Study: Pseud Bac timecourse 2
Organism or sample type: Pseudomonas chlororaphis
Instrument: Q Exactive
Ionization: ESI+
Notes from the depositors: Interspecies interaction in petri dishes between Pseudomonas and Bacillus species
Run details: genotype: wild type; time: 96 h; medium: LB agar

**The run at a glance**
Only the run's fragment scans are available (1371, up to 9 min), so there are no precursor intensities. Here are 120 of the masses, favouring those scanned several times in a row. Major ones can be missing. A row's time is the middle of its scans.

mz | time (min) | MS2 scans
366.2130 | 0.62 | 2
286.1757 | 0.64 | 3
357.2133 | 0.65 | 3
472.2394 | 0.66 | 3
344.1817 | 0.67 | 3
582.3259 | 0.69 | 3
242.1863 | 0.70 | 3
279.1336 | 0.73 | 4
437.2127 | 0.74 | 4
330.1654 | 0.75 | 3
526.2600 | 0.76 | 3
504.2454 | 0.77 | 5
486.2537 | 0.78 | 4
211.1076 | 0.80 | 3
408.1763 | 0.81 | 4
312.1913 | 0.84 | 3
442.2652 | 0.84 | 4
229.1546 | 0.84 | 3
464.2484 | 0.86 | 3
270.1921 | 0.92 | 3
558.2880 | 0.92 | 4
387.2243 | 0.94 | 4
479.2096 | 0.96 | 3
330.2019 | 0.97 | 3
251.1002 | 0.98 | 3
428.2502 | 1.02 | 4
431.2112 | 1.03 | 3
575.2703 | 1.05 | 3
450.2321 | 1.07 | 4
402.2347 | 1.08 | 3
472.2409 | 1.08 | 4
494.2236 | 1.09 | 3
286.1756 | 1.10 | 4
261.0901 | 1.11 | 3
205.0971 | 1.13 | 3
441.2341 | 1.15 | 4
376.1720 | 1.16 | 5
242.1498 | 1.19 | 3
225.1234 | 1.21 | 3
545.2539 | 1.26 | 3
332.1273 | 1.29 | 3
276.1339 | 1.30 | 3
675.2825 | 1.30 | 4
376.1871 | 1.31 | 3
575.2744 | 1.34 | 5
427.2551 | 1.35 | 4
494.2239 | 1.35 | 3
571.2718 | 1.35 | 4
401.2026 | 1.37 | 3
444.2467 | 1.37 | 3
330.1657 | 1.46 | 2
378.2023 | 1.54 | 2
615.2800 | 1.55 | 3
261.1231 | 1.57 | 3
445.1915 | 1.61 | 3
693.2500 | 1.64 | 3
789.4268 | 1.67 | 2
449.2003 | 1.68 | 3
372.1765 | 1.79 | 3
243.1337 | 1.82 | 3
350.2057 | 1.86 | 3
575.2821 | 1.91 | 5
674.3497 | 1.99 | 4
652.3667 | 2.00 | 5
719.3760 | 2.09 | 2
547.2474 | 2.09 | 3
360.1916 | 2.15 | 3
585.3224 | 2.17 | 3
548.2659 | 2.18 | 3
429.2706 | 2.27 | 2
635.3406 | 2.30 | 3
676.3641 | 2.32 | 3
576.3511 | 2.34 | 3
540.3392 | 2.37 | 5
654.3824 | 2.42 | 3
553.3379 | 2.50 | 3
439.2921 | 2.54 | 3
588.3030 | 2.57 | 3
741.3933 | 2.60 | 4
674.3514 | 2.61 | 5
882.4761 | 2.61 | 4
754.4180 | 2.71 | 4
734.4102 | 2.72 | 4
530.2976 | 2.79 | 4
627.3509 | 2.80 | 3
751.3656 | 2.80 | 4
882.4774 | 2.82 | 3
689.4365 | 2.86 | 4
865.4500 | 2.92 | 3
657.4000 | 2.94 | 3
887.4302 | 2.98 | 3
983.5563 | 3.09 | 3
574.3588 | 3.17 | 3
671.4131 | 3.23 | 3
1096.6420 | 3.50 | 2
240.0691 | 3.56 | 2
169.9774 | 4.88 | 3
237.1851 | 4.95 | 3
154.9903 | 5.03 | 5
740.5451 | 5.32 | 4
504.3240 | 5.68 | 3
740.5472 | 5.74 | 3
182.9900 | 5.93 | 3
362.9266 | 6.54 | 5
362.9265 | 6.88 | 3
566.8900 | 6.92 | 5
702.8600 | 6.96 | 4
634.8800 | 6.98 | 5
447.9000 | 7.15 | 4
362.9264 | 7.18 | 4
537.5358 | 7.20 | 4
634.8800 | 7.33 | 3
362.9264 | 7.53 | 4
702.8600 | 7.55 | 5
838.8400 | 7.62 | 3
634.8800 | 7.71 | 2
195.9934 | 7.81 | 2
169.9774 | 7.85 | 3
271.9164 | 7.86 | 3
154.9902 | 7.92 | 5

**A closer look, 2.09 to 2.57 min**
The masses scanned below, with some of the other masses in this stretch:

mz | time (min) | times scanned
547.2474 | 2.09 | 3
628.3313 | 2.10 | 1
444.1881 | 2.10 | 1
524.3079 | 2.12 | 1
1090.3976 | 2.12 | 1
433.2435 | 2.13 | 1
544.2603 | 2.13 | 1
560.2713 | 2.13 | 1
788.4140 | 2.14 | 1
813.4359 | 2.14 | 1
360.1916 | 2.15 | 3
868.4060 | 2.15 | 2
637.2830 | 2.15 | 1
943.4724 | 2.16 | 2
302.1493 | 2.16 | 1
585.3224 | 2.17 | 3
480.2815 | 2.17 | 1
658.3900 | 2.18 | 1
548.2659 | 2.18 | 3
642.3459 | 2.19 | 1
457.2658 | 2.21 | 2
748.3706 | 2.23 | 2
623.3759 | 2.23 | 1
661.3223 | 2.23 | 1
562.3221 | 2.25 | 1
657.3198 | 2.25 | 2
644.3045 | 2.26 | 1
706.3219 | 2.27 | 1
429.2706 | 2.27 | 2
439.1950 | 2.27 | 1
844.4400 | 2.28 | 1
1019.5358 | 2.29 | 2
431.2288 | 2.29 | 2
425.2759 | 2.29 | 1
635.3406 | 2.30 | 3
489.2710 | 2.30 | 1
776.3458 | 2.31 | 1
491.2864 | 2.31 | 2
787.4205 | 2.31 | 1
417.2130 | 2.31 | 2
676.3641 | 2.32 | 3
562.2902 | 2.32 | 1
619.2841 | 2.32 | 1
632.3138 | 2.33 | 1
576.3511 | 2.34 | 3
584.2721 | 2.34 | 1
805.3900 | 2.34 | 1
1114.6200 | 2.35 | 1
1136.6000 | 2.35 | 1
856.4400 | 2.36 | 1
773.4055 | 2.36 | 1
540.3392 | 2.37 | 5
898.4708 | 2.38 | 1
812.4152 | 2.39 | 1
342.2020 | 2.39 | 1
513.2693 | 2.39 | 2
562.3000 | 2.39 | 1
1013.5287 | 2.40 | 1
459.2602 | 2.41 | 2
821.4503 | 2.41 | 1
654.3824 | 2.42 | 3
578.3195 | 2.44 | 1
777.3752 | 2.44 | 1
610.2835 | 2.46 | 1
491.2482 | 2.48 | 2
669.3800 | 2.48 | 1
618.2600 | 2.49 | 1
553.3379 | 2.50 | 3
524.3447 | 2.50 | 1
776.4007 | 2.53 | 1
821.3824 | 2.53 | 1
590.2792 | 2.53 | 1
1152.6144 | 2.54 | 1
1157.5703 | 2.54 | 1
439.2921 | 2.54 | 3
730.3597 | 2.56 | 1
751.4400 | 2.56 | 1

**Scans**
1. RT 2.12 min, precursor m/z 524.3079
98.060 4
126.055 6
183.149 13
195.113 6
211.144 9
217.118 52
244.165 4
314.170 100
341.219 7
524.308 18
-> Likely formula C25H41N5O7 ([M+H]+, ion C25H42N5O7+). Confidence 1.00. Likely class: Polypeptides.
Annotated peaks: 98.060 C5H8NO+ | 126.055 C6H8NO2+ | 183.149 C10H19N2O+ | 195.113 C10H15N2O2+ | 211.144 C11H19N2O2+ | 217.118 C9H17N2O4+ | 244.165 C11H22N3O3+ | 314.170 C14H24N3O5+ | 341.219 C16H29N4O4+ | 524.308 precursor
Candidates for C25H41N5O7 [M+H]+, with the chance of each: CCC(C)C(NC(=O)C1CCCN1)C(=O)N1CCCC1C(=O)N1CCCC1C(=O)NC(C(=O)O)C(C)O (in silico), p=0.16 | CC(C)CC(NC(=O)C1CCCN1)C(=O)N1CCCC1C(=O)N1CCCC1C(=O)NC(C(=O)O)C(C)O (in silico), p=0.08 | not listed, p=0.76

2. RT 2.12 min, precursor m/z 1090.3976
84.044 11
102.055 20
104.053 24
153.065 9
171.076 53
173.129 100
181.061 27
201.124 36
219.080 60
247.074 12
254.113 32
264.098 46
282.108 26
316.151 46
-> Fragments with one fitting formula: 173.129 C8H17N2O2+, 171.076 C7H11N2O3+, 102.055 C4H8NO2+, 84.044 C4H6NO+. No formula scored well. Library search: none.

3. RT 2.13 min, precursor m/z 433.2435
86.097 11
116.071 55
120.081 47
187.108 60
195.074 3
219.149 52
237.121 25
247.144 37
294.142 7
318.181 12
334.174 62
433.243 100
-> Likely formula C20H34N4O5 ([M+Na]+, ion C20H34N4NaO5+). Confidence 0.94. Likely class: Polypeptides.
Annotated peaks: 86.097 C5H12N+ | 116.071 C5H10NO2+ | 120.081 C8H10N+ | 187.108 C8H15N2O3+ | 195.074 C7H12N2NaO3+ | 219.149 C13H19N2O+ | 237.121 C10H18N2NaO3+ | 247.144 C14H19N2O2+ | 294.142 C12H21N3NaO4+ | 318.181 C17H24N3O3+ | 334.174 C15H25N3NaO4+ | 433.243 precursor

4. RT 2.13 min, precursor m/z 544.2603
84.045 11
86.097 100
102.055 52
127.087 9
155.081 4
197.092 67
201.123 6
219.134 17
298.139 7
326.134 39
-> Likely formula C23H37N5O10 ([M+H]+, ion C23H38N5O10+). Confidence 0.71.
Annotated peaks: 84.045 C4H6NO+ | 86.097 C5H12N+ | 102.055 C4H8NO2+ | 127.087 C6H11N2O+ | 155.081 C7H11N2O2+ | 197.092 C9H13N2O3+ | 201.123 C9H17N2O3+ | 219.134 C9H19N2O4+ | 298.139 C13H20N3O5+ | 326.134 C14H20N3O6+

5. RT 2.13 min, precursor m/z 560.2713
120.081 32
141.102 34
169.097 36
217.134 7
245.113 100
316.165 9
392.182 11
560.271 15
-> Likely CC(N)C(=O)N1CCCC1C(=O)NC(Cc1ccccc1)C(=O)N1CCCC1C(=O)NC(CCC(=O)O)C(=O)O or a close isomer (C27H37N5O8, [M+H]+). Confidence 0.77. Likely class: Polypeptides.
Annotated peaks: 120.081 C8H10N+ | 141.102 C7H13N2O+ | 169.097 C8H13N2O2+ | 217.134 C13H17N2O+ | 245.113 C10H17N2O5+ | 316.165 C17H22N3O3+ | 392.182 C19H26N3O6+ | 560.271 precursor

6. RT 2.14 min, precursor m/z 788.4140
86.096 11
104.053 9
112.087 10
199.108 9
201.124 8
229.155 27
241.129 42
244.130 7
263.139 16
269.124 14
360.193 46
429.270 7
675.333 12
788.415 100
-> Tentative composition C33H58N9O13+. Confidence 0.68.
Annotated peaks: 86.096 C5H12N+ | 112.087 C5H10N3+ | 199.108 C9H15N2O3+ | 201.124 C9H17N2O3+ | 229.155 C11H21N2O3+ | 263.139 C14H19N2O3+ | 788.415 precursor

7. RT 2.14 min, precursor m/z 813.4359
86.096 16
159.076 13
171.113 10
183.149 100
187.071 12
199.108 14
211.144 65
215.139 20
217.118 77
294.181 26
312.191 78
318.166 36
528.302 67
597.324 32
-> Likely formula C36H60N8O13 ([M+H]+, ion C36H61N8O13+). Confidence 0.96.
Annotated peaks: 86.096 C5H12N+ | 159.076 C6H11N2O3+ | 171.113 C8H15N2O2+ | 183.149 C10H19N2O+ | 187.071 C7H11N2O4+ | 199.108 C9H15N2O3+ | 211.144 C11H19N2O2+ | 215.139 C10H19N2O3+ | 217.118 C9H17N2O4+ | 294.181 C15H24N3O3+ | 312.191 C15H26N3O4+ | 318.166 C13H24N3O6+

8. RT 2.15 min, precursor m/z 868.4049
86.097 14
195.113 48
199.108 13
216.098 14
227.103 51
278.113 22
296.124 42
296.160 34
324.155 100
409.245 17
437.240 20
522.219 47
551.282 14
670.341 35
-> Likely formula C37H57N9O15 ([M+H]+, ion C37H58N9O15+). Confidence 0.81.
Annotated peaks: 86.097 C5H12N+ | 195.113 C10H15N2O2+ | 199.108 C9H15N2O3+ | 227.103 C10H15N2O4+ | 278.113 C13H16N3O4+ | 296.124 C13H18N3O5+ | 296.160 C14H22N3O4+ | 324.155 C15H22N3O5+

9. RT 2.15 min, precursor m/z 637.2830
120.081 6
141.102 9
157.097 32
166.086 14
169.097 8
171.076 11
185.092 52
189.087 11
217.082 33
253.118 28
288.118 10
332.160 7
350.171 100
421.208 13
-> Likely formula C28H40N6O11 ([M+H]+, ion C28H41N6O11+). Confidence 0.99. Likely class: Polypeptides.
Annotated peaks: 120.081 C8H10N+ | 141.102 C7H13N2O+ | 157.097 C7H13N2O2+ | 166.086 C9H12NO2+ | 169.097 C8H13N2O2+ | 171.076 C7H11N2O3+ | 185.092 C8H13N2O3+ | 189.087 C7H13N2O4+ | 217.082 C8H13N2O5+ | 253.118 C12H17N2O4+ | 288.118 C11H18N3O6+ | 332.160 C17H22N3O4+ | 350.171 C17H24N3O5+
Candidates for C28H40N6O11 [M+H]+, with the chance of each: CC(NC(=O)C(CC(=O)O)NC(=O)C(N)C(C)O)C(=O)N1CCCC1C(=O)NC(CO)C(=O)NC(Cc1ccccc1)C(=O)O (in silico), p=0.10 | not listed, p=0.90

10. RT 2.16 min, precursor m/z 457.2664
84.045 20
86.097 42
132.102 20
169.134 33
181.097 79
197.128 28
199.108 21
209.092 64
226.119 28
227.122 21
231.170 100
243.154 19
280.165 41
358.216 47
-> Likely formula C21H36N4O7 ([M+H]+, ion C21H37N4O7+). Confidence 0.99. Likely class: Polypeptides.
Annotated peaks: 84.045 C4H6NO+ | 86.097 C5H12N+ | 132.102 C6H14NO2+ | 169.134 C9H17N2O+ | 181.097 C9H13N2O2+ | 197.128 C10H17N2O2+ | 199.108 C9H15N2O3+ | 209.092 C10H13N2O3+ | 226.119 C10H16N3O3+ | 231.170 C11H23N2O3+ | 280.165 C14H22N3O3+
Candidates for C21H36N4O7 [M+H]+, with the chance of each: CC(C)CC(NC(=O)C(NC(=O)C1CCCN1C(=O)C(N)CCC(=O)O)C(C)C)C(=O)O (in silico), p=0.06 | CCC(C)C(NC(=O)C(NC(=O)C1CCCN1C(=O)C(N)CCC(=O)O)C(C)C)C(=O)O (in silico), p=0.05 | not listed, p=0.89

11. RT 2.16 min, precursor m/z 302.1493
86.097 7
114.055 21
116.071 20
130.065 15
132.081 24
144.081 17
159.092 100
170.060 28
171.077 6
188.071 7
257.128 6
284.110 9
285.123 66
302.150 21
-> Tentative: trp-pro (C16H19N3O3, [M+H]+), NC(Cc1c[nH]c2ccccc12)C(=O)N1CCCC1C(=O)O, or a close isomer. Compound class: Organic acids and derivatives > Carboxylic acids and derivatives.
Annotated peaks: 132.081 C9H10N+ | 144.081 C10H10N+ | 159.092 C10H11N2+ | 170.060 C11H8NO+ | 257.128 C15H17N2O2+ | 285.123 C16H17N2O3+ | 302.150 precursor

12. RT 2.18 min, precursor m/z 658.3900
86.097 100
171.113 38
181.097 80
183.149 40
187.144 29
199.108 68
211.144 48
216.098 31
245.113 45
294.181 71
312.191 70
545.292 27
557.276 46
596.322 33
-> Fragments with one fitting formula: 171.113 C8H15N2O2+, 86.097 C5H12N+. Possible markers: 86.097 (leucine or isoleucine immonium). No formula scored well. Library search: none.

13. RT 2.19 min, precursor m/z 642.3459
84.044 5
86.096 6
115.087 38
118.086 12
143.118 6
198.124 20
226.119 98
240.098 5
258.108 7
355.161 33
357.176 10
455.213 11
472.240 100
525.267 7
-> Likely formula C28H47N7O10 ([M+H]+, ion C28H48N7O10+). Confidence 1.00. Likely class: Polypeptides.
Annotated peaks: 84.044 C4H6NO+ | 86.096 C5H12N+ | 115.087 C5H11N2O+ | 118.086 C5H12NO2+ | 143.118 C7H15N2O+ | 198.124 C9H16N3O2+ | 226.119 C10H16N3O3+ | 240.098 C10H14N3O4+ | 258.108 C10H16N3O5+ | 455.213 C20H31N4O8+ | 472.240 C20H34N5O8+ | 525.267 C23H37N6O8+
Candidates for C28H47N7O10 [M+H]+, with the chance of each: CCC(C)C(NC(=O)CN)C(=O)N1CCCC1C(=O)NC(CCC(N)=O)C(=O)NC(CCC(=O)O)C(=O)NC(C(=O)O)C(C)C (in silico), p=0.10 | not listed, p=0.90

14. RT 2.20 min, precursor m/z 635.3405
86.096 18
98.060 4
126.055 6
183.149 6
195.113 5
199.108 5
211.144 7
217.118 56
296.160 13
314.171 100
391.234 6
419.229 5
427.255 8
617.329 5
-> Likely formula C30H46N6O9 ([M+H]+, ion C30H47N6O9+). Confidence 0.94. Likely class: Polypeptides.
Annotated peaks: 86.096 C5H12N+ | 98.060 C5H8NO+ | 126.055 C6H8NO2+ | 183.149 C10H19N2O+ | 195.113 C10H15N2O2+ | 199.108 C9H15N2O3+ | 211.144 C11H19N2O2+ | 217.118 C9H17N2O4+ | 296.160 C14H22N3O4+ | 314.171 C14H24N3O5+ | 427.255 C20H35N4O6+ | 617.329 C30H45N6O8+
Candidates for C30H46N6O9 [M+H]+, with the chance of each: CC(C)CC(NC(=O)C1CCCN1C(=O)C1CCC(=O)N1)C(=O)N1CCCC1C(=O)N1CCCC1C(=O)NC(C(=O)O)C(C)O (in silico), p=0.13 | CCC(C)C(NC(=O)C1CCCN1C(=O)C1CCC(=O)N1)C(=O)N1CCCC1C(=O)N1CCCC1C(=O)NC(C(=O)O)C(C)O (in silico), p=0.03 | not listed, p=0.84

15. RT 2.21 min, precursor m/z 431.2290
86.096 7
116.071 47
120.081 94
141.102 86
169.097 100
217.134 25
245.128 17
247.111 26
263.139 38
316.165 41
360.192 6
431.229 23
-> Likely formula C22H30N4O5 ([M+H]+, ion C22H31N4O5+). Confidence 0.99. Likely class: Polypeptides.
Annotated peaks: 86.096 C5H12N+ | 116.071 C5H10NO2+ | 120.081 C8H10N+ | 141.102 C7H13N2O+ | 169.097 C8H13N2O2+ | 217.134 C13H17N2O+ | 245.128 C14H17N2O2+ | 263.139 C14H19N2O3+ | 316.165 C17H22N3O3+ | 360.192 C19H26N3O4+ | 431.229 precursor
Candidates for C22H30N4O5 [M+H]+, with the chance of each: CC(N)C(=O)N1CCCC1C(=O)NC(Cc1ccccc1)C(=O)N1CCCC1C(=O)O (in silico), p=0.22 | not listed, p=0.78

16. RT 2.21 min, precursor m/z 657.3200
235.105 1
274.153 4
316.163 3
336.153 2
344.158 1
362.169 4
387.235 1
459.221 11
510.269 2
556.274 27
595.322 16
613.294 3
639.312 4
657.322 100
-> Likely formula C30H46N6O9 ([M+Na]+, ion C30H46N6NaO9+). Confidence 1.00. Likely class: Polypeptides.
Annotated peaks: 235.105 C10H16N2NaO3+ | 274.153 C13H21N3NaO2+ | 595.322 C29H44N6NaO6+ | 613.294 C28H42N6NaO8+ | 639.312 C30H44N6NaO8+ | 657.322 precursor
Candidates for C30H46N6O9 [M+Na]+, with the chance of each: CC(C)CC(NC(=O)C1CCCN1C(=O)C1CCC(=O)N1)C(=O)N1CCCC1C(=O)N1CCCC1C(=O)NC(C(=O)O)C(C)O (in silico), p=0.13 | CCC(C)C(NC(=O)C1CCCN1C(=O)C1CCC(=O)N1)C(=O)N1CCCC1C(=O)N1CCCC1C(=O)NC(C(=O)O)C(C)O (in silico), p=0.07 | not listed, p=0.80

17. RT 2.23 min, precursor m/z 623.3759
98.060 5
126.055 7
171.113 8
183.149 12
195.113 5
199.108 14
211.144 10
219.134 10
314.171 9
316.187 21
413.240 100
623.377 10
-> Likely formula C30H50N6O8 ([M+H]+, ion C30H51N6O8+). Confidence 0.99. Likely class: Polypeptides.
Annotated peaks: 98.060 C5H8NO+ | 126.055 C6H8NO2+ | 171.113 C8H15N2O2+ | 183.149 C10H19N2O+ | 195.113 C10H15N2O2+ | 199.108 C9H15N2O3+ | 211.144 C11H19N2O2+ | 219.134 C9H19N2O4+ | 314.171 C14H24N3O5+ | 316.187 C14H26N3O5+ | 413.240 C19H33N4O6+ | 623.377 precursor
Candidates for C30H50N6O8 [M+H]+, with the chance of each: CCC(C)C(NC(=O)C1CCCN1)C(=O)N1CCCC1C(=O)N1CCCC1C(=O)NC(C(=O)NC(C(=O)O)C(C)C)C(C)O (in silico), p=0.18 | not listed, p=0.82

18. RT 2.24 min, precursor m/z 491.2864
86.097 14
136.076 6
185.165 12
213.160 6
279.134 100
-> Likely formula C25H38N4O6 ([M+H]+, ion C25H39N4O6+). Confidence 1.00.
Annotated peaks: 86.097 C5H12N+ | 136.076 C8H10NO+ | 185.165 C10H21N2O+ | 213.160 C11H21N2O2+ | 279.134 C14H19N2O4+
Candidates for C25H38N4O6 [M+H]+, with the chance of each: CCC(C)C(NC(=O)C(N)C(C)C)C(=O)N1CCCC1C(=O)NC(Cc1ccc(O)cc1)C(=O)O (in silico), p=0.05 | CC(C)CC(N)C(=O)NC(C(=O)N1CCCC1C(=O)NC(Cc1ccc(O)cc1)C(=O)O)C(C)C (in silico), p=0.03 | CCC(C)C(N)C(=O)NC(C(=O)N1CCCC1C(=O)NC(Cc1ccc(O)cc1)C(=O)O)C(C)C (in silico), p=0.03 | CC(C)CC(NC(=O)C(N)C(C)C)C(=O)N1CCCC1C(=O)NC(Cc1ccc(O)cc1)C(=O)O (in silico), p=0.03 | not listed, p=0.86

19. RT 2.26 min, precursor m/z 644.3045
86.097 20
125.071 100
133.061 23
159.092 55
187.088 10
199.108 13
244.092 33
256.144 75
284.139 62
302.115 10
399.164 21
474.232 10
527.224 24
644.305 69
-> Likely formula C30H41N7O9 ([M+H]+, ion C30H42N7O9+). Confidence 1.00. Likely class: Polypeptides.
Annotated peaks: 86.097 C5H12N+ | 125.071 C6H9N2O+ | 133.061 C4H9N2O3+ | 159.092 C10H11N2+ | 199.108 C9H15N2O3+ | 244.092 C9H14N3O5+ | 256.144 C15H18N3O+ | 284.139 C16H18N3O2+ | 399.164 C19H27O9+ | 474.232 C18H32N7O8+ | 527.224 C25H31N6O7+ | 644.305 precursor
Candidates for C30H41N7O9 [M+H]+, with the chance of each: CC(C)C(NC(=O)C(CCC(N)=O)NC(=O)C(CC(=O)O)NC(=O)C(Cc1c[nH]c2ccccc12)NC(=O)C1CCCN1)C(=O)O (in silico), p=0.22 | not listed, p=0.78

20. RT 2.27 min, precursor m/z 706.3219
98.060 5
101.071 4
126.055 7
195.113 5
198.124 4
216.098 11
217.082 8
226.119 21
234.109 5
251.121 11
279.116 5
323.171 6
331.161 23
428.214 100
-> Likely formula C32H47N7O9S ([M+H]+, ion C32H48N7O9S+). Confidence 0.95. Likely class: Polypeptides.
Annotated peaks: 98.060 C5H8NO+ | 101.071 C4H9N2O+ | 126.055 C6H8NO2+ | 195.113 C10H15N2O2+ | 198.124 C9H16N3O2+ | 217.082 C8H13N2O5+ | 226.119 C10H16N3O3+ | 251.121 C13H19N2OS+ | 331.161 C13H23N4O6+ | 428.214 C18H30N5O7+
Candidates for C32H47N7O9S [M+H]+, with the chance of each: CSCCC(N)C(=O)NC(Cc1ccccc1)C(=O)N1CCCC1C(=O)N1CCCC1C(=O)NC(CCC(N)=O)C(=O)NC(CO)C(=O)O (in silico), p=0.19 | not listed, p=0.81

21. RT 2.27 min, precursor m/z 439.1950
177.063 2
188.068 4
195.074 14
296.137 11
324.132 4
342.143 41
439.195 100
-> Likely formula C21H28N4O5 ([M+Na]+, ion C21H28N4NaO5+). Confidence 1.00.
Annotated peaks: 177.063 C7H10N2NaO2+ | 188.068 C9H11NNaO2+ | 195.074 C7H12N2NaO3+ | 296.137 C15H19N3NaO2+ | 324.132 C16H19N3NaO3+ | 342.143 C16H21N3NaO4+ | 439.195 precursor
Candidates for C21H28N4O5 [M+Na]+, with the chance of each: NCC(=O)N1CCCC1C(=O)NC(Cc1ccccc1)C(=O)N1CCCC1C(=O)O (in silico), p=0.16 | not listed, p=0.84

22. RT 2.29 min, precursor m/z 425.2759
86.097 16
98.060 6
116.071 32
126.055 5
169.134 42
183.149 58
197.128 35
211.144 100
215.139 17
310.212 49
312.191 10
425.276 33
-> Likely formula C21H36N4O5 ([M+H]+, ion C21H37N4O5+). Confidence 1.00.
Annotated peaks: 86.097 C5H12N+ | 98.060 C5H8NO+ | 116.071 C5H10NO2+ | 126.055 C6H8NO2+ | 169.134 C9H17N2O+ | 183.149 C10H19N2O+ | 197.128 C10H17N2O2+ | 211.144 C11H19N2O2+ | 215.139 C10H19N2O3+ | 310.212 C16H28N3O3+ | 312.191 C15H26N3O4+ | 425.276 precursor
Candidates for C21H36N4O5 [M+H]+, with the chance of each: CC(C)CC(N)C(=O)N1CCCC1C(=O)NC(C(=O)N1CCCC1C(=O)O)C(C)C (in silico), p=0.14 | CCC(C)C(N)C(=O)N1CCCC1C(=O)NC(C(=O)N1CCCC1C(=O)O)C(C)C (in silico), p=0.04 | not listed, p=0.82

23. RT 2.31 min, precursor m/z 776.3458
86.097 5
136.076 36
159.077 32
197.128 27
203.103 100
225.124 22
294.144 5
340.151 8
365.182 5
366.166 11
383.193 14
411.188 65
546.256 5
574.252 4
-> Likely formula C35H49N7O13 ([M+H]+, ion C35H50N7O13+). Confidence 0.97. Likely class: Polypeptides.
Annotated peaks: 86.097 C5H12N+ | 136.076 C8H10NO+ | 159.077 C6H11N2O3+ | 197.128 C10H17N2O2+ | 203.103 C8H15N2O4+ | 225.124 C11H17N2O3+ | 294.144 C14H20N3O4+

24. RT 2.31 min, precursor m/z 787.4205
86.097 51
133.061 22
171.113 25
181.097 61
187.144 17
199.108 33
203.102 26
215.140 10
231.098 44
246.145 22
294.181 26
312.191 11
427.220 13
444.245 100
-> Likely formula C34H58N8O13 ([M+H]+, ion C34H59N8O13+). Confidence 0.93.
Annotated peaks: 86.097 C5H12N+ | 133.061 C4H9N2O3+ | 171.113 C8H15N2O2+ | 181.097 C9H13N2O2+ | 187.144 C9H19N2O2+ | 199.108 C9H15N2O3+ | 203.102 C8H15N2O4+ | 215.140 C10H19N2O3+ | 231.098 C9H15N2O5+ | 246.145 C10H20N3O4+ | 294.181 C15H24N3O3+

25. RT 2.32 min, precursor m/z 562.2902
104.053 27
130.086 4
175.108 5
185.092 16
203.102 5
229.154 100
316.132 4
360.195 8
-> Likely formula C24H43N5O8S ([M+H]+, ion C24H44N5O8S+). Confidence 0.93.
Annotated peaks: 104.053 C4H10NS+ | 130.086 C6H12NO2+ | 175.108 C7H15N2O3+ | 185.092 C8H13N2O3+ | 203.102 C8H15N2O4+ | 229.154 C11H21N2O3+ | 316.132 C13H22N3O4S+ | 360.195 C16H30N3O4S+
Candidates for C24H43N5O8S [M+H]+, with the chance of each: CSCCC(NC(=O)C(NC(=O)C(N)C(C)O)C(C)O)C(=O)N1CCCC1C(=O)NC(CC(C)C)C(=O)O (in silico), p=0.07 | CCC(C)C(NC(=O)C1CCCN1C(=O)C(CCSC)NC(=O)C(NC(=O)C(N)C(C)O)C(C)O)C(=O)O (in silico), p=0.05 | not listed, p=0.88

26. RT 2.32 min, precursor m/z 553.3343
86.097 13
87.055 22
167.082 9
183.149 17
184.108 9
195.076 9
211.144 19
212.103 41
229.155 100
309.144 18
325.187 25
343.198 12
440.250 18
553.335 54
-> Likely formula C26H44N6O7 ([M+H]+, ion C26H45N6O7+). Confidence 0.98.
Annotated peaks: 86.097 C5H12N+ | 87.055 C3H7N2O+ | 167.082 C8H11N2O2+ | 183.149 C10H19N2O+ | 184.108 C8H14N3O2+ | 195.076 C9H11N2O3+ | 211.144 C11H19N2O2+ | 212.103 C9H14N3O3+ | 229.155 C11H21N2O3+ | 309.144 C15H21N2O5+ | 325.187 C15H25N4O4+ | 343.198 C15H27N4O5+ | 440.250 C20H34N5O6+ | 553.335 precursor

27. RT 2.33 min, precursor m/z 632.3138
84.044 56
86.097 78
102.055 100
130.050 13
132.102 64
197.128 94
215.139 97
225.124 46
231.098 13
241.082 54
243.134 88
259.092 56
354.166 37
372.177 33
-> Likely formula C27H45N5O12 ([M+H]+, ion C27H46N5O12+). Confidence 0.99. Likely class: Carboxylic acids and derivatives.
Annotated peaks: 84.044 C4H6NO+ | 86.097 C5H12N+ | 102.055 C4H8NO2+ | 130.050 C5H8NO3+ | 132.102 C6H14NO2+ | 197.128 C10H17N2O2+ | 215.139 C10H19N2O3+ | 225.124 C11H17N2O3+ | 231.098 C9H15N2O5+ | 241.082 C10H13N2O5+ | 243.134 C11H19N2O4+ | 259.092 C10H15N2O6+ | 354.166 C16H24N3O6+ | 372.177 C16H26N3O7+

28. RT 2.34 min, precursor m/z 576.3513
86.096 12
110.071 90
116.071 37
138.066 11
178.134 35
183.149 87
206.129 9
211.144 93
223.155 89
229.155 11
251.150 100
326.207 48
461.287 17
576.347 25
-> Likely formula C28H45N7O6 ([M+H]+, ion C28H46N7O6+). Confidence 0.99. Likely class: Polypeptides.
Annotated peaks: 86.096 C5H12N+ | 110.071 C5H8N3+ | 116.071 C5H10NO2+ | 138.066 C6H8N3O+ | 178.134 C10H16N3+ | 183.149 C10H19N2O+ | 206.129 C11H16N3O+ | 211.144 C11H19N2O2+ | 223.155 C11H19N4O+ | 229.155 C11H21N2O3+ | 326.207 C16H28N3O4+ | 461.287 C23H37N6O4+ | 576.347 precursor

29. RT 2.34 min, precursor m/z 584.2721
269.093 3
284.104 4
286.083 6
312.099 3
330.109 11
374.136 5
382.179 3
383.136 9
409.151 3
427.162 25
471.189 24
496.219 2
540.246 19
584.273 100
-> Elutes with scan 25, and together they fit one molecule, C24H43N5O8S, as [M+H]+ there and [M+Na]+ here. That would make the ion C24H43N5NaO8S+.
Annotated peaks: 383.136 C14H24N4NaO5S+ | 409.151 C16H26N4NaO5S+ | 427.162 C16H28N4NaO6S+ | 471.189 C18H32N4NaO7S+ | 496.219 C20H35N5NaO6S+ | 540.246 C22H39N5NaO7S+ | 584.273 precursor

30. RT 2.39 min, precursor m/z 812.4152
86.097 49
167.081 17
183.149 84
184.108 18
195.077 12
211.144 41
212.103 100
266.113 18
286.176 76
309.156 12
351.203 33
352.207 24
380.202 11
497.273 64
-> The ion is C35H58N9O13+. Confidence 0.94.
Annotated peaks: 86.097 C5H12N+ | 167.081 C8H11N2O2+ | 183.149 C10H19N2O+ | 184.108 C8H14N3O2+ | 195.077 C9H11N2O3+ | 211.144 C11H19N2O2+ | 212.103 C9H14N3O3+ | 266.113 C12H16N3O4+ | 286.176 C13H24N3O4+

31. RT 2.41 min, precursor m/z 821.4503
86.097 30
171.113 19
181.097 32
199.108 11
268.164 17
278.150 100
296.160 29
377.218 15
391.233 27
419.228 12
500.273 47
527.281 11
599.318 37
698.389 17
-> Fragments with one fitting formula: 86.097 C5H12N+. Possible markers: 86.097 (leucine or isoleucine immonium). No formula scored well. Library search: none.

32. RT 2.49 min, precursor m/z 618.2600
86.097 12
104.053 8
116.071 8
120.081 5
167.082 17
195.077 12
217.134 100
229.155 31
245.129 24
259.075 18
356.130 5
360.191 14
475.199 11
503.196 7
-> Likely formula C29H39N5O8S ([M+H]+, ion C29H40N5O8S+). Confidence 0.96. Likely class: Polypeptides.
Annotated peaks: 86.097 C5H12N+ | 104.053 C4H10NS+ | 116.071 C5H10NO2+ | 120.081 C8H10N+ | 167.082 C8H11N2O2+ | 195.077 C9H11N2O3+ | 217.134 C13H17N2O+ | 229.155 C11H21N2O3+ | 245.129 C14H17N2O2+ | 503.196 C24H31N4O6S+
Candidates for C29H39N5O8S [M+H]+, with the chance of each: CS(=O)CCC(NC(=O)C1CCC(=O)N1)C(=O)N1CCCC1C(=O)NC(Cc1ccccc1)C(=O)N1CCCC1C(=O)O (in silico), p=0.14 | not listed, p=0.86

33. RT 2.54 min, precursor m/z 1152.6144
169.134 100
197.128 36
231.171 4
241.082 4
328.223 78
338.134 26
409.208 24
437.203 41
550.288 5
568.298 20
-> Likely formula C26H41N5O9 ([2M+NH4]+, ion C52H86N11O18+). Confidence 0.92. Likely class: Polypeptides. This ion alone may not settle the call.
Annotated peaks: 169.134 C9H17N2O+ | 197.128 C10H17N2O2+ | 231.171 C11H23N2O3+ | 338.134 C15H20N3O6+

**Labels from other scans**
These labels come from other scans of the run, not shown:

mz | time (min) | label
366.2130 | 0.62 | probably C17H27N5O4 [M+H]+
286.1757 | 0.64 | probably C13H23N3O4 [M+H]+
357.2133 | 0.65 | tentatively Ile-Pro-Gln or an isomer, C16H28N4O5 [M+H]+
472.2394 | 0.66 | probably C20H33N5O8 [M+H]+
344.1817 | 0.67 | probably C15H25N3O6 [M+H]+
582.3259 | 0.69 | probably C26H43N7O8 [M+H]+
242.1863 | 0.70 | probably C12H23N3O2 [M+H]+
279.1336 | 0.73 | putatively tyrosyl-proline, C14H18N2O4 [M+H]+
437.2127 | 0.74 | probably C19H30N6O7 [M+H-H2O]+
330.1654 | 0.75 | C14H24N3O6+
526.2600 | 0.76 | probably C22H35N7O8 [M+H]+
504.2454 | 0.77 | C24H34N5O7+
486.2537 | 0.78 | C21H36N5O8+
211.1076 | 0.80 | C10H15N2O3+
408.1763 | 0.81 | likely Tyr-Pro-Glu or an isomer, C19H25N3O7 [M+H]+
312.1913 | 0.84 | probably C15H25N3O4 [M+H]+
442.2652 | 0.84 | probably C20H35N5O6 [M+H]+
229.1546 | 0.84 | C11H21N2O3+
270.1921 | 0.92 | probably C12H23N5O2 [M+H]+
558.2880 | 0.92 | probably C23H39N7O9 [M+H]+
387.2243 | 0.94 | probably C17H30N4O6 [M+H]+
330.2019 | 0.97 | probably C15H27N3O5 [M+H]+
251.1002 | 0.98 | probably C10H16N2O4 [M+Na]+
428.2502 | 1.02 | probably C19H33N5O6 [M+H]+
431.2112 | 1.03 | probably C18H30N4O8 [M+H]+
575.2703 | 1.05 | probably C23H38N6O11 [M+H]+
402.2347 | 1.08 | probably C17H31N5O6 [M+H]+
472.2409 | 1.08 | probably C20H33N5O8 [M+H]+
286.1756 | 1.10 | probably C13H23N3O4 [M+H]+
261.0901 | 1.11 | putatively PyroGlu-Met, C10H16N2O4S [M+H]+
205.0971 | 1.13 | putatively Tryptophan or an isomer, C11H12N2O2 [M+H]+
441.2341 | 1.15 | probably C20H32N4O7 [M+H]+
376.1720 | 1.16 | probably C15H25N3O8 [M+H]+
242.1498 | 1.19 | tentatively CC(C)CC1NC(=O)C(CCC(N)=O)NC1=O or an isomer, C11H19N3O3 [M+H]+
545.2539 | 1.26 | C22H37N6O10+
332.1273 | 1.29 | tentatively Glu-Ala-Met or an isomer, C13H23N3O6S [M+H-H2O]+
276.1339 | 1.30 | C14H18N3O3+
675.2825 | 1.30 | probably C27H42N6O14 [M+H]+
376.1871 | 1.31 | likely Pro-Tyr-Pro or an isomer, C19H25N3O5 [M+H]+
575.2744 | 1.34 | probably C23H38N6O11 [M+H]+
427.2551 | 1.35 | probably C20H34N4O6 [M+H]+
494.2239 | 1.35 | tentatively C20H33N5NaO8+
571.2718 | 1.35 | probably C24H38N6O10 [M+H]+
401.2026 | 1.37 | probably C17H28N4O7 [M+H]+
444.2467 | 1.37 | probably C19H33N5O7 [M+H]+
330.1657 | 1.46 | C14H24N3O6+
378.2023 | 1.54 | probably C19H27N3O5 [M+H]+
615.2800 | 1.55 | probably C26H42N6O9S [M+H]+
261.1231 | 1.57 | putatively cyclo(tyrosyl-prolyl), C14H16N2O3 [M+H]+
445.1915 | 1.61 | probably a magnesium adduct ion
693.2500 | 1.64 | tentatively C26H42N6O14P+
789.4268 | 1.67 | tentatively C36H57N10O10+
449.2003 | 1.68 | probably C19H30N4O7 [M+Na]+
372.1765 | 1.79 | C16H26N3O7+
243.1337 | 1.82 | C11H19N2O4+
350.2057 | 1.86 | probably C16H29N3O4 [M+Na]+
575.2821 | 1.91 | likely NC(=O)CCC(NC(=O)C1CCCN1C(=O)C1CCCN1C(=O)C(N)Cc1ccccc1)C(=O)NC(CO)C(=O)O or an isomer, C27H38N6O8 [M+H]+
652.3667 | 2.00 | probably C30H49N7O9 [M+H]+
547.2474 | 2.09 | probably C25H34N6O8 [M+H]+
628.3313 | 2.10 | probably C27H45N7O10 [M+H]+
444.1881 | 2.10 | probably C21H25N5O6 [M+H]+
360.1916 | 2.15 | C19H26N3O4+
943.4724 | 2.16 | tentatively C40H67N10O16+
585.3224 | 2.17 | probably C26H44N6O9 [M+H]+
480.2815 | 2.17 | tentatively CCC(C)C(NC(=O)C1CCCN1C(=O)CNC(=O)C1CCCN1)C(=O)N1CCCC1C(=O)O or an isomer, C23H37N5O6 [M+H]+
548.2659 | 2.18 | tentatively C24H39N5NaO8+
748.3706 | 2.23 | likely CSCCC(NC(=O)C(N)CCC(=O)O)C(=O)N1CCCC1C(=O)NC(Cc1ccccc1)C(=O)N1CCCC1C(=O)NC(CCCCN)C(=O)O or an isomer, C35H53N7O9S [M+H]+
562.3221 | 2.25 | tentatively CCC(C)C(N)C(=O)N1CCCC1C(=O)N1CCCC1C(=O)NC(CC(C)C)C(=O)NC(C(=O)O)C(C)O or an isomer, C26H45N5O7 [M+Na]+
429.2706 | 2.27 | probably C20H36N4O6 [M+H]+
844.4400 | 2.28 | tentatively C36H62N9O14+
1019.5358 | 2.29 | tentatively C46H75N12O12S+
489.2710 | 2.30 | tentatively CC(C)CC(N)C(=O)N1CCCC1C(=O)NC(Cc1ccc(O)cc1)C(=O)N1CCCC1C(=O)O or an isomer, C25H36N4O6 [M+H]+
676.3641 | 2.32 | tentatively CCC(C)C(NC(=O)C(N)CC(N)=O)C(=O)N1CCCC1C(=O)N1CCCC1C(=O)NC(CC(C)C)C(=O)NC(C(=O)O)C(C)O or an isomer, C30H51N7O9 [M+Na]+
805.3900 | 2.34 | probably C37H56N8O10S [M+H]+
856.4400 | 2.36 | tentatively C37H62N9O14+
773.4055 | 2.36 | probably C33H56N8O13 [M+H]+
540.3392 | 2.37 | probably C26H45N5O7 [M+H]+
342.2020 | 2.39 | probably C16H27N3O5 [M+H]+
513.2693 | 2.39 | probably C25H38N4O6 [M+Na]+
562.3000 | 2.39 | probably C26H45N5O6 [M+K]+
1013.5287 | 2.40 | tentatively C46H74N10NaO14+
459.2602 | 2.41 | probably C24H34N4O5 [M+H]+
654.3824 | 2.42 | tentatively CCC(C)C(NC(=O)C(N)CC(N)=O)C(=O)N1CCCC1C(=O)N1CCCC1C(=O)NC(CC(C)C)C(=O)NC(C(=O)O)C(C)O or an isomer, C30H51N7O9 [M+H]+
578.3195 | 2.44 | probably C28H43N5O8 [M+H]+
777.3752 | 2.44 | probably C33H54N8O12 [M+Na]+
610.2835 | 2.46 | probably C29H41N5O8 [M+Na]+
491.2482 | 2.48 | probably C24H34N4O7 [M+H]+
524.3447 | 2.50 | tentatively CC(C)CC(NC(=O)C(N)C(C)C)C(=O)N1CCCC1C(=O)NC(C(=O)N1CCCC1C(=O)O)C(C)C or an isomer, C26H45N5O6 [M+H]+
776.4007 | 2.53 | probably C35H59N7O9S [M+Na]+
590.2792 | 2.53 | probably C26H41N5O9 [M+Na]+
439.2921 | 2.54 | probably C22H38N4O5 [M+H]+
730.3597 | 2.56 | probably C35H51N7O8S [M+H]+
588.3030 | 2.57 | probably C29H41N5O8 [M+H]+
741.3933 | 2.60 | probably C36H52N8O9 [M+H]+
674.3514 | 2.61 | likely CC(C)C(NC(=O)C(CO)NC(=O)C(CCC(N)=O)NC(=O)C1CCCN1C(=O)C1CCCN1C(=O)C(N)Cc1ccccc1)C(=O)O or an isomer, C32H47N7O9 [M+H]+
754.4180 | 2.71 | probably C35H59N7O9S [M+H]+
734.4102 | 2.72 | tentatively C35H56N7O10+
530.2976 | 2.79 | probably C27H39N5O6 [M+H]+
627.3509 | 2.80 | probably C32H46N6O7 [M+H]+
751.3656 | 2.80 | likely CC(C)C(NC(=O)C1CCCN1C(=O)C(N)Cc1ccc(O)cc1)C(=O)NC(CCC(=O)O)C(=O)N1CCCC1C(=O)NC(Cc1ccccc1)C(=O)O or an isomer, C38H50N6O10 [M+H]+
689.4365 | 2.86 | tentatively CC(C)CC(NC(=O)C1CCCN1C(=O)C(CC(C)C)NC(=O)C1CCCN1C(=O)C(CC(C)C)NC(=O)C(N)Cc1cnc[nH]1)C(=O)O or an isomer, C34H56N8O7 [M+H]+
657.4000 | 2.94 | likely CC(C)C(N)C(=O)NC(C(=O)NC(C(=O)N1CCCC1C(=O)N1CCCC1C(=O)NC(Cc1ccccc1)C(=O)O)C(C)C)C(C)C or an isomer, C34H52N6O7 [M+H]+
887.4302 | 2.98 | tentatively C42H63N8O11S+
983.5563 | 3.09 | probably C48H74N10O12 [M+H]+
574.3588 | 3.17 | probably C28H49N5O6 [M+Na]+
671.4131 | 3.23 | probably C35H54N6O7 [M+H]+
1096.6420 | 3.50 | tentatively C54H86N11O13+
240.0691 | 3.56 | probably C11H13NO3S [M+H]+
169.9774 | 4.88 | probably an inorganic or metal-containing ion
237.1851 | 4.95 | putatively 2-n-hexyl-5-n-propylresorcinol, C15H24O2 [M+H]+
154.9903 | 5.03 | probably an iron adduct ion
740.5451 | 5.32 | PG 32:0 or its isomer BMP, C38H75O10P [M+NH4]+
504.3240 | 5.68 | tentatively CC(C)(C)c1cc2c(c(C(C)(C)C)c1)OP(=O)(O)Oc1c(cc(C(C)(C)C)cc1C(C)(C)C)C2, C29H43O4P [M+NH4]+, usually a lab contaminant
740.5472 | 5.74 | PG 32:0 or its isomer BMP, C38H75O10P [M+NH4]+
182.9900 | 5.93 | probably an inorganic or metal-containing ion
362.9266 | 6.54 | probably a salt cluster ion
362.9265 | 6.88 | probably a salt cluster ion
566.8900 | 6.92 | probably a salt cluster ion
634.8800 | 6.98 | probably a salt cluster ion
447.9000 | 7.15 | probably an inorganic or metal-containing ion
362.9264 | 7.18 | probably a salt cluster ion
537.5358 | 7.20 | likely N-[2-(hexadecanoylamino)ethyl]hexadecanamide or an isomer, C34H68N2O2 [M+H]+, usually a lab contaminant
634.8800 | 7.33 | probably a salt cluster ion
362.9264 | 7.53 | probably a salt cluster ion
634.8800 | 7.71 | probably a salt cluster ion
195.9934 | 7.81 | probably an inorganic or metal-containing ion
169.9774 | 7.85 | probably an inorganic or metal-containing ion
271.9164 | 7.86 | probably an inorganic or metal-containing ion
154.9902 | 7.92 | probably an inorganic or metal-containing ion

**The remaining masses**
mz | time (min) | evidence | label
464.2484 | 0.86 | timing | probably [M+Na]+ of the molecule that gives 442.2652 (C20H35N5O6)
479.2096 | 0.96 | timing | probably [2M+Na]+ of the molecule that gives 251.1002 (C10H16N2O4)
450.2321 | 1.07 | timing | probably [M+Na]+ of the molecule that gives 428.2502 (C19H33N5O6)
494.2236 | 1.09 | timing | probably [M+Na]+ of the molecule that gives 472.2409 (C20H33N5O8)
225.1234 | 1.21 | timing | probably [M+H-NH3]+ of the molecule that gives 242.1498 (tentatively CC(C)CC1NC(=O)C(CCC(N)=O)NC1=O or an isomer)
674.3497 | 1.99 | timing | probably [M+Na]+ of the molecule that gives 652.3667 (C30H49N7O9)
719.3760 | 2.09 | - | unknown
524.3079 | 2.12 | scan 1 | probably C25H41N5O7 [M+H]+
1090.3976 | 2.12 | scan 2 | unknown
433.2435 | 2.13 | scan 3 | probably C20H34N4O5 [M+Na]+
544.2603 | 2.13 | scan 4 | probably C23H37N5O10 [M+H]+
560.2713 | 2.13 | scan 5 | likely CC(N)C(=O)N1CCCC1C(=O)NC(Cc1ccccc1)C(=O)N1CCCC1C(=O)NC(CCC(=O)O)C(=O)O or an isomer, C27H37N5O8 [M+H]+
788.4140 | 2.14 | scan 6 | tentatively C33H58N9O13+
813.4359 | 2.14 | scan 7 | probably C36H60N8O13 [M+H]+
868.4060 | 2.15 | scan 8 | probably C37H57N9O15 [M+H]+
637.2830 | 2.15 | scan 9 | probably C28H40N6O11 [M+H]+
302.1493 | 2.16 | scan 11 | tentatively trp-pro or an isomer, C16H19N3O3 [M+H]+
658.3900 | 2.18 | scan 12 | unknown
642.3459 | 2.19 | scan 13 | probably C28H47N7O10 [M+H]+
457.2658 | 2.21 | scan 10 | probably C21H36N4O7 [M+H]+
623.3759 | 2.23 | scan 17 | probably C30H50N6O8 [M+H]+
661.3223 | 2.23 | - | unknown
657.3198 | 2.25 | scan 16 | probably C30H46N6O9 [M+Na]+
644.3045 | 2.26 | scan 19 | probably C30H41N7O9 [M+H]+
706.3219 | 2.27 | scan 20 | probably C32H47N7O9S [M+H]+
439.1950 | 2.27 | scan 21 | probably C21H28N4O5 [M+Na]+
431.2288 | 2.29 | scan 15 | probably C22H30N4O5 [M+H]+
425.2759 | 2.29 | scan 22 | probably C21H36N4O5 [M+H]+
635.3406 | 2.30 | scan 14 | probably C30H46N6O9 [M+H]+
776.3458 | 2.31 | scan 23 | probably C35H49N7O13 [M+H]+
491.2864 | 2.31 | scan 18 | probably C25H38N4O6 [M+H]+
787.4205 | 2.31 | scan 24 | probably C34H58N8O13 [M+H]+
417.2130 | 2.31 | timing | probably [M+H]+ of the molecule that gives 439.1950 (C21H28N4O5)
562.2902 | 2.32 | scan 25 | probably C24H43N5O8S [M+H]+
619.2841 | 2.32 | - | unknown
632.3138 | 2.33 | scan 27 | probably C27H45N5O12 [M+H]+
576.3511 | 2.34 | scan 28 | probably C28H45N7O6 [M+H]+
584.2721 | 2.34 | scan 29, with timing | probably [M+Na]+ of the molecule that gives 562.2902 (C24H43N5O8S)
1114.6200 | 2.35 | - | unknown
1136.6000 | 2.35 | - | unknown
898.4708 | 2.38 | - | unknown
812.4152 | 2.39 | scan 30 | C35H58N9O13+
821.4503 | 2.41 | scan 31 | unknown
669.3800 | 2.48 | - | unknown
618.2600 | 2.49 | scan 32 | probably C29H39N5O8S [M+H]+
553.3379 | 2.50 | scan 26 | probably C26H44N6O7 [M+H]+
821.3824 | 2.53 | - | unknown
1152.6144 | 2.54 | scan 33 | probably C26H41N5O9 [2M+NH4]+
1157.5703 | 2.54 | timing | probably [2M+Na]+ of the molecule that gives 590.2792 (C26H41N5O9)
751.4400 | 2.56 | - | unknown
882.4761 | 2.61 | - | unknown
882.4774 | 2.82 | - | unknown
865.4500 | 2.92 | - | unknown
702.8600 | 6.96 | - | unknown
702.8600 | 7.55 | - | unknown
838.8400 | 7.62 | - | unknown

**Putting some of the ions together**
- At 0.84 min, 2 masses probably come from one molecule, C20H35N5O6: 442.2652 [M+H]+ and 464.2484 [M+Na]+.
- At 0.98 min, 2 masses probably come from one molecule, C10H16N2O4: 251.1002 [M+Na]+ and 479.2096 [2M+Na]+.
- At 1.02 min, 2 masses probably come from one molecule, C19H33N5O6: 428.2502 [M+H]+ and 450.2321 [M+Na]+.
- At 1.08 min, 2 masses probably come from one molecule, C20H33N5O8: 472.2409 [M+H]+ and 494.2236 [M+Na]+.
- At 1.19 min, 2 masses probably come from one molecule, tentatively CC(C)CC1NC(=O)C(CCC(N)=O)NC1=O or an isomer (C11H19N3O3): 242.1498 [M+H]+ and 225.1234 [M+H-NH3]+.
- At 2.00 min, 2 masses probably come from one molecule, C30H49N7O9: 652.3667 [M+H]+ and 674.3497 [M+Na]+.
- At 2.27 min, 2 masses probably come from one molecule, C21H28N4O5: 439.1950 [M+Na]+ and 417.2130 [M+H]+.
- At 2.32 min, 2 masses probably come from one molecule, C24H43N5O8S: 562.2902 [M+H]+ and 584.2721 [M+Na]+.
- At 2.53 min, 2 masses probably come from one molecule, C26H41N5O9: 590.2792 [M+Na]+ and 1157.5703 [2M+Na]+.